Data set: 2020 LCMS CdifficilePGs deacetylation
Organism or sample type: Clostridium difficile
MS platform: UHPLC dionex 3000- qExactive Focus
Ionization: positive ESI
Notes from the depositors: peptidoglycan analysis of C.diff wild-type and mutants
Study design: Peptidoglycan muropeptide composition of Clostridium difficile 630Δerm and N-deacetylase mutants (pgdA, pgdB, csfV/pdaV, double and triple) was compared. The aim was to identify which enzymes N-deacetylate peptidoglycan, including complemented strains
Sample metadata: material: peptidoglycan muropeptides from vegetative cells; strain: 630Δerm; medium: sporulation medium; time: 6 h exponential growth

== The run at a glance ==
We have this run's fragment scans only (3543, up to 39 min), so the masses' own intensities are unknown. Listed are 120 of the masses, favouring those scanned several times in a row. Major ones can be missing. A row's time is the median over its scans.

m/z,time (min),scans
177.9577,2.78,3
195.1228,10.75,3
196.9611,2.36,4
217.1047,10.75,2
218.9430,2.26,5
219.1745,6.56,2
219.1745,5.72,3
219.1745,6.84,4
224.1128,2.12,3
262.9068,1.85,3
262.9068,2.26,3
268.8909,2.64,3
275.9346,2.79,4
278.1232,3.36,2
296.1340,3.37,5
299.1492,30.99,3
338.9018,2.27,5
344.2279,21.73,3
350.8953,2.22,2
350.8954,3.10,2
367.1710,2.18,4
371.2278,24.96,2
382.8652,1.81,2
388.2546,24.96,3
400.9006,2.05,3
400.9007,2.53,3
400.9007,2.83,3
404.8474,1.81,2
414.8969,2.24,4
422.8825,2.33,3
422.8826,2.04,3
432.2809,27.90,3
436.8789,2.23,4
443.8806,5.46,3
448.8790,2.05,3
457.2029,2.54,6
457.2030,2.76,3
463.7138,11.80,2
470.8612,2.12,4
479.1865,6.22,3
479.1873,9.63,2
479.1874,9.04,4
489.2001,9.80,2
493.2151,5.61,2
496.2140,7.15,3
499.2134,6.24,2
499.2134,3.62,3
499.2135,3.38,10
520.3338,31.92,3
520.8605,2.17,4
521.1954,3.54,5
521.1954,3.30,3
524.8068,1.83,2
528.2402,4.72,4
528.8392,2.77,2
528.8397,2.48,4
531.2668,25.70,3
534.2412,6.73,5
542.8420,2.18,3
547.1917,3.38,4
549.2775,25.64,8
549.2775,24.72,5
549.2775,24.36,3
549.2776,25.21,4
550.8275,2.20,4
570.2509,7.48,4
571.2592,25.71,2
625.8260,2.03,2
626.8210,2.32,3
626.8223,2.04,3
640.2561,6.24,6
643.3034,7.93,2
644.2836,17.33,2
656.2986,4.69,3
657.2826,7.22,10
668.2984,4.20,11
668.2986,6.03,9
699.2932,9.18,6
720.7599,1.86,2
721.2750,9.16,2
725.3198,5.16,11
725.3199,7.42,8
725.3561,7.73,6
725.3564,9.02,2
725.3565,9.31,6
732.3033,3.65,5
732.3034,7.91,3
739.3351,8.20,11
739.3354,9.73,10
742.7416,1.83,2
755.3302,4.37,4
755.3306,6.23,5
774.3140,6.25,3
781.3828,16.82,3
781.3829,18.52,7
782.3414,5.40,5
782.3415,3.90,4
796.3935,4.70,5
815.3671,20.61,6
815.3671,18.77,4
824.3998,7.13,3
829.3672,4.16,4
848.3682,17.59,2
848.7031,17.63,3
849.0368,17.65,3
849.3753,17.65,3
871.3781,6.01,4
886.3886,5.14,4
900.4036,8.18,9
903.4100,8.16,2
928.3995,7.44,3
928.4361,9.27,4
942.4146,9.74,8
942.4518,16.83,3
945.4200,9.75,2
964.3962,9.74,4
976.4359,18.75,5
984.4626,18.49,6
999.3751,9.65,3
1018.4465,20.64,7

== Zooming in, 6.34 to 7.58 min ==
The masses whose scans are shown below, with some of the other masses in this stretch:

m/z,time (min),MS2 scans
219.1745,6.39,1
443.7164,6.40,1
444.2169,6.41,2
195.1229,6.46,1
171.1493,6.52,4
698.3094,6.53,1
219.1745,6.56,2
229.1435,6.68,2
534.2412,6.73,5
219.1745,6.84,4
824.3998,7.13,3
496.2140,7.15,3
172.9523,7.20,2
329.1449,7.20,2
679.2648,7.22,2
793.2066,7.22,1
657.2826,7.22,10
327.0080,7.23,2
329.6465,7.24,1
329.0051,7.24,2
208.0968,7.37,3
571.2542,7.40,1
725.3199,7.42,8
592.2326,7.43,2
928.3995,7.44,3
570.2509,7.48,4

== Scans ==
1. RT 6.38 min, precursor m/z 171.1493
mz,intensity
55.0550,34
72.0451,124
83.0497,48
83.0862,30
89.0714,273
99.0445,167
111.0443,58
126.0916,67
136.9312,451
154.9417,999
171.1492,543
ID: Fragments with one fitting formula: 126.0916 C7H12NO+, 89.0714 C3H9N2O+, 72.0451 C3H6NO+.

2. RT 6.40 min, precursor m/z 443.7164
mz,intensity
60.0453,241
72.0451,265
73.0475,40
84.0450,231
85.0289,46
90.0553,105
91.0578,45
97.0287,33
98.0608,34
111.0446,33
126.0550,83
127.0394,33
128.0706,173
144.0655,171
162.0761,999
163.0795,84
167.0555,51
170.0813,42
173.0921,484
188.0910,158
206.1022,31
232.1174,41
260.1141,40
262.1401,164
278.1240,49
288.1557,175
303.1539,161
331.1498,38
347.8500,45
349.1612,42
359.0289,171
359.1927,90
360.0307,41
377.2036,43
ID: Fragments with one fitting formula: 173.0921 C7H13N2O3+, 144.0655 C6H10NO3+, 128.0706 C6H10NO2+, 126.0550 C6H8NO2+, 90.0553 C3H8NO2+, 84.0450 C4H6NO+, 72.0451 C3H6NO+. Commonly read as 84.0450 (glutamate or glutamine fragment), though other structures fit.

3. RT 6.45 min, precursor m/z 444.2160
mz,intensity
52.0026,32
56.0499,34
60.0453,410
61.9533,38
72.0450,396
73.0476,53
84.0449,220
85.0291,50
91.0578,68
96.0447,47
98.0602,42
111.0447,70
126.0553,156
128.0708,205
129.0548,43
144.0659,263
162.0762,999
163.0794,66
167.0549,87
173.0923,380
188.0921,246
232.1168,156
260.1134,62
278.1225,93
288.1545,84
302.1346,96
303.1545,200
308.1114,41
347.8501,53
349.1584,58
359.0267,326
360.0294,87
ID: Fragments with one fitting formula: 173.0923 C7H13N2O3+, 144.0659 C6H10NO3+, 128.0708 C6H10NO2+, 126.0553 C6H8NO2+, 111.0447 C6H7O2+, 85.0291 C4H5O2+, 84.0449 C4H6NO+, 72.0450 C3H6NO+. Commonly read as 84.0449 (glutamate or glutamine fragment), though other structures fit.

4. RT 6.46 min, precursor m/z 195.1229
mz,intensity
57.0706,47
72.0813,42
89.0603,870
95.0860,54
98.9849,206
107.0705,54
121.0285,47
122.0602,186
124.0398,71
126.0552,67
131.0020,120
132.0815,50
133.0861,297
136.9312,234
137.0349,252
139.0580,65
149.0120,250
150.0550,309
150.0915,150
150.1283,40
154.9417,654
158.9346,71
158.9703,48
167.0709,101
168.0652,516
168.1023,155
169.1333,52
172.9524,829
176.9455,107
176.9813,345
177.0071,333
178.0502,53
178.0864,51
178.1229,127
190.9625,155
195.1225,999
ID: Best ion formula, uncertain: C11H16NO2+. The selected precursor is its M+1 isotope peak.

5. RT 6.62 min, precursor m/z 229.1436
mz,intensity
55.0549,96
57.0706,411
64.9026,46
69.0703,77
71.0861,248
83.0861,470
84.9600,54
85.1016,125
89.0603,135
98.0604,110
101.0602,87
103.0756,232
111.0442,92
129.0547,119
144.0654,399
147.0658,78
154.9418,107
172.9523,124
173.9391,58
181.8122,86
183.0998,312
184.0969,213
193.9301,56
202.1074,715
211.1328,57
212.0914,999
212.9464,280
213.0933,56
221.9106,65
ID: Best ion formula, uncertain: C10H22NaO4+. This spectrum alone may not be enough to confirm it.

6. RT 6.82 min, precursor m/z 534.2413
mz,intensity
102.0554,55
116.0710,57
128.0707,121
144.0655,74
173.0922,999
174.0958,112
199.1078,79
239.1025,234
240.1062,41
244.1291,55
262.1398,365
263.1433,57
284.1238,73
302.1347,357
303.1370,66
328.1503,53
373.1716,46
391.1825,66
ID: Fragments with one fitting formula: 173.0922 C7H13N2O3+, 144.0655 C6H10NO3+, 128.0707 C6H10NO2+, 116.0710 C5H10NO2+, 102.0554 C4H8NO2+.

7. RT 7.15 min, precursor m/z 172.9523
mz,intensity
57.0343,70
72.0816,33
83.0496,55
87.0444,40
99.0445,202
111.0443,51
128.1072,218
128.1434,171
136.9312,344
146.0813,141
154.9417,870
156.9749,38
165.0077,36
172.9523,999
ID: Losses from the precursor: H2O to 154.9417, 2 H2O to 136.9312.

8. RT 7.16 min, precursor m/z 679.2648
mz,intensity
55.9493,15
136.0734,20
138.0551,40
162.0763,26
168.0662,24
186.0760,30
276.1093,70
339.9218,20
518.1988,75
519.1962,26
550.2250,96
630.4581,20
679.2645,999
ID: Fragments with one fitting formula: 168.0662 C8H10NO3+, 138.0551 C7H8NO2+.

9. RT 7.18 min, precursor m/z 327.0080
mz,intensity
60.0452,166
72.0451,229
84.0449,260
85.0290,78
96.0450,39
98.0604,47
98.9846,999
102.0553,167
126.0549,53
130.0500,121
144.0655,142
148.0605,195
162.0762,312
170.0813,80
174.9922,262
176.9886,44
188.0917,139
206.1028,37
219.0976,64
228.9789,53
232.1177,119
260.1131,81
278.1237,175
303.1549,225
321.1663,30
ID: Fragments with one fitting formula: 126.0549 C6H8NO2+, 102.0553 C4H8NO2+, 85.0290 C4H5O2+, 84.0449 C4H6NO+, 72.0451 C3H6NO+. Commonly read as 84.0449 (glutamate or glutamine fragment), though other structures fit.

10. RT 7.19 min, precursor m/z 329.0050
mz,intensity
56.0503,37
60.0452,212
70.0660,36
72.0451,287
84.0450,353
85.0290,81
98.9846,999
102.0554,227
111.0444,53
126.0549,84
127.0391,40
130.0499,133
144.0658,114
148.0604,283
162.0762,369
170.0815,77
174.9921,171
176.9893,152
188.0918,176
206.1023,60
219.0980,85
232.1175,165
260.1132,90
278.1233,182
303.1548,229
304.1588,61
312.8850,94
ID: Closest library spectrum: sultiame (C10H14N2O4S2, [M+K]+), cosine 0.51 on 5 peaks; too weak to name it. Fragments with one fitting formula: 126.0549 C6H8NO2+, 111.0444 C6H7O2+, 102.0554 C4H8NO2+, 85.0290 C4H5O2+, 84.0450 C4H6NO+, 72.0451 C3H6NO+, 60.0452 C2H6NO+. Commonly read as 84.0450 (glutamate or glutamine fragment), though other structures fit.

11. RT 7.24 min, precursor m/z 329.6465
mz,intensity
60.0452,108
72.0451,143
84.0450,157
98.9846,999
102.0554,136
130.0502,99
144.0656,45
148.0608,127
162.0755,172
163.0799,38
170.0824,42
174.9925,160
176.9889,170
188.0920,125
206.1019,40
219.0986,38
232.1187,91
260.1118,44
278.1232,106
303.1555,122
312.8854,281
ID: Fragments with one fitting formula: 102.0554 C4H8NO2+, 84.0450 C4H6NO+, 72.0451 C3H6NO+. Commonly read as 84.0450 (glutamate or glutamine fragment), though other structures fit.

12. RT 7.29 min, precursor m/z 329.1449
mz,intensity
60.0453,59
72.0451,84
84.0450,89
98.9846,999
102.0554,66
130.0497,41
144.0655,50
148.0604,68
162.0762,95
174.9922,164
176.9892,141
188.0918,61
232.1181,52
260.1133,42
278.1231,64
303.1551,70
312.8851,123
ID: Fragments with one fitting formula: 144.0655 C6H10NO3+, 102.0554 C4H8NO2+, 84.0450 C4H6NO+, 72.0451 C3H6NO+.

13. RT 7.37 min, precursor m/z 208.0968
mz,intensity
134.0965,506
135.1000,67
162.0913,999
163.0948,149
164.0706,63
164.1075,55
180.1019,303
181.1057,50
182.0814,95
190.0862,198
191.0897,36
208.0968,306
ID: Ion C11H14NO3+, likely [M+H]+ of C11H13NO3; structure open. Estimated probability 0.77.
Annotated peaks: 208.0968 C11H14NO3+ precursor; 190.0862 C11H12NO2+ (H2O lost); 182.0814 C9H12NO3+ (C2H2 lost); 180.1019 C10H14NO2+ (CO lost); 164.1075 C10H14NO+ (CO2 lost); 164.0706 C9H10NO2+ (C2H4O lost); 162.0913 C10H12NO+ (CH2O2 lost); 134.0965 C9H12N+ (C2H2O3 lost)

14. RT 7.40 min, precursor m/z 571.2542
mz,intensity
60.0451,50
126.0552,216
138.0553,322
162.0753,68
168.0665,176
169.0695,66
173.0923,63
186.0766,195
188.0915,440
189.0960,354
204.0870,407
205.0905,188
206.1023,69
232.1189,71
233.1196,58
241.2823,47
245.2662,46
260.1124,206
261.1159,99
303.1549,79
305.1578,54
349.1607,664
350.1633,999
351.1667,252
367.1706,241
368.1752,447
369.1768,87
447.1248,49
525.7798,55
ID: Fragments with one fitting formula: 173.0923 C7H13N2O3+, 168.0665 C8H10NO3+, 138.0553 C7H8NO2+, 126.0552 C6H8NO2+, 60.0451 C2H6NO+.

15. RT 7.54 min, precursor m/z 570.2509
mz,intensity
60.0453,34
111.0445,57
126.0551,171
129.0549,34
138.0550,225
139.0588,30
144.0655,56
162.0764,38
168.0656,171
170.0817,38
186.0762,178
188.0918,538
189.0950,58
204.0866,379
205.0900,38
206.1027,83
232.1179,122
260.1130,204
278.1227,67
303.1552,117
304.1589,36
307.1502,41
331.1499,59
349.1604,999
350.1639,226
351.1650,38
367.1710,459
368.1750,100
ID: Fragments with one fitting formula: 144.0655 C6H10NO3+, 138.0550 C7H8NO2+, 126.0551 C6H8NO2+, 111.0445 C6H7O2+.

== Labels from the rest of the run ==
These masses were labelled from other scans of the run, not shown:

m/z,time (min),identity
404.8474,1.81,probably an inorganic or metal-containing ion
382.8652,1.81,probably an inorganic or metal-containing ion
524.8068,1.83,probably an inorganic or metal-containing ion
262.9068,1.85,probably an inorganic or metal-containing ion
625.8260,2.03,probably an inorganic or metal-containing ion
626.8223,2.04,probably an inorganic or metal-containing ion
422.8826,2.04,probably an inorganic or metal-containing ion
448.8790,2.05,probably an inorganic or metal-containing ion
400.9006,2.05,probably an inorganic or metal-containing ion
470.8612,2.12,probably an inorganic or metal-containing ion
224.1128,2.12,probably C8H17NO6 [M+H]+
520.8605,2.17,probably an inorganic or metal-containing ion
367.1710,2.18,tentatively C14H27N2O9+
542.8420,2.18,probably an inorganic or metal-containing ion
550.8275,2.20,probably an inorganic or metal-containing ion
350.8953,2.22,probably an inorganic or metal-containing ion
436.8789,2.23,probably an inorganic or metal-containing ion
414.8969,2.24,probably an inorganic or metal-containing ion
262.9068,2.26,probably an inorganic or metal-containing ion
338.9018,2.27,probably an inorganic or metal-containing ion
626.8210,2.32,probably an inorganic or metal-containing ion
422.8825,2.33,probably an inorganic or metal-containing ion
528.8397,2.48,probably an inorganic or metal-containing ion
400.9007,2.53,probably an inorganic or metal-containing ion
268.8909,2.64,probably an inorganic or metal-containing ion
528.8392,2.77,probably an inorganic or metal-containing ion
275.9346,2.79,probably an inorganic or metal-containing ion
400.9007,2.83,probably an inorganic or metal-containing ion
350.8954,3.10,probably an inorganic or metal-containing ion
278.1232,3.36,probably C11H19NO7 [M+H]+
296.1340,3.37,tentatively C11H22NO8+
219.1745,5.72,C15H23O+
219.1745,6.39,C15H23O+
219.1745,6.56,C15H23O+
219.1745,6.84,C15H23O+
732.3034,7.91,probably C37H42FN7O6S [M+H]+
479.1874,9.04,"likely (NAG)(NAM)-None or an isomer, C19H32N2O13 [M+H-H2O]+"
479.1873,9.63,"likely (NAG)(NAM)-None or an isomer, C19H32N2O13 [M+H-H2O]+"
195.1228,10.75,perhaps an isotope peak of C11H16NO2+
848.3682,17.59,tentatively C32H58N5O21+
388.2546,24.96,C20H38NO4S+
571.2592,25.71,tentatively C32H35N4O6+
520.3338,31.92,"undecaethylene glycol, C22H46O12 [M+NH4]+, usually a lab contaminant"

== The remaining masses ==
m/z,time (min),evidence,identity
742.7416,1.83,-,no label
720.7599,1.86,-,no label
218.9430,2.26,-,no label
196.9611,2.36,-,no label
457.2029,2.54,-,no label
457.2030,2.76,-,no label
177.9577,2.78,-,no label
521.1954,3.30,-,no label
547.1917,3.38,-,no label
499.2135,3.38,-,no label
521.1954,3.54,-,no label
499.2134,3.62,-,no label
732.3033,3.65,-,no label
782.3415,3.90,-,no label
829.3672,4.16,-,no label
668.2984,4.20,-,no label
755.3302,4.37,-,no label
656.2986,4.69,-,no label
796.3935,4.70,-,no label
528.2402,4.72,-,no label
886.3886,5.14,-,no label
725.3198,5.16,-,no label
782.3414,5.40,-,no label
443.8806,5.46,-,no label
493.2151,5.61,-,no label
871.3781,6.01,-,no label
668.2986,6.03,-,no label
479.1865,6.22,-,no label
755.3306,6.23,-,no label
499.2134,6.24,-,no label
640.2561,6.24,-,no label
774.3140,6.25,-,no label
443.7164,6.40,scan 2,no label
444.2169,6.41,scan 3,no label
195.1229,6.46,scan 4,perhaps an isotope peak of C11H16NO2+
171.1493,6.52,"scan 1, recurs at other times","no label (perhaps background, or a peak's tail)"
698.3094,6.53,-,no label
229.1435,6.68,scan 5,tentatively C10H22NaO4+
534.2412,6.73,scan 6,no label
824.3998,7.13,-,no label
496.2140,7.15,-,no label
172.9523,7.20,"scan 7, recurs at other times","no label (perhaps background, or a peak's tail)"
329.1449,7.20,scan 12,no label
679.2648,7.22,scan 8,no label
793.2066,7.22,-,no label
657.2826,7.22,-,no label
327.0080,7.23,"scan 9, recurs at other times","no label (perhaps background, or a peak's tail)"
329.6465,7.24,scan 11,no label
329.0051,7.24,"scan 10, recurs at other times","no label (perhaps background, or a peak's tail)"
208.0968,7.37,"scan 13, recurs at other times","probably C11H13NO3 [M+H]+ (perhaps background, or a peak's tail)"
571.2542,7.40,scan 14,no label
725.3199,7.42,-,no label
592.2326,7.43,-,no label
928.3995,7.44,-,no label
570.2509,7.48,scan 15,no label
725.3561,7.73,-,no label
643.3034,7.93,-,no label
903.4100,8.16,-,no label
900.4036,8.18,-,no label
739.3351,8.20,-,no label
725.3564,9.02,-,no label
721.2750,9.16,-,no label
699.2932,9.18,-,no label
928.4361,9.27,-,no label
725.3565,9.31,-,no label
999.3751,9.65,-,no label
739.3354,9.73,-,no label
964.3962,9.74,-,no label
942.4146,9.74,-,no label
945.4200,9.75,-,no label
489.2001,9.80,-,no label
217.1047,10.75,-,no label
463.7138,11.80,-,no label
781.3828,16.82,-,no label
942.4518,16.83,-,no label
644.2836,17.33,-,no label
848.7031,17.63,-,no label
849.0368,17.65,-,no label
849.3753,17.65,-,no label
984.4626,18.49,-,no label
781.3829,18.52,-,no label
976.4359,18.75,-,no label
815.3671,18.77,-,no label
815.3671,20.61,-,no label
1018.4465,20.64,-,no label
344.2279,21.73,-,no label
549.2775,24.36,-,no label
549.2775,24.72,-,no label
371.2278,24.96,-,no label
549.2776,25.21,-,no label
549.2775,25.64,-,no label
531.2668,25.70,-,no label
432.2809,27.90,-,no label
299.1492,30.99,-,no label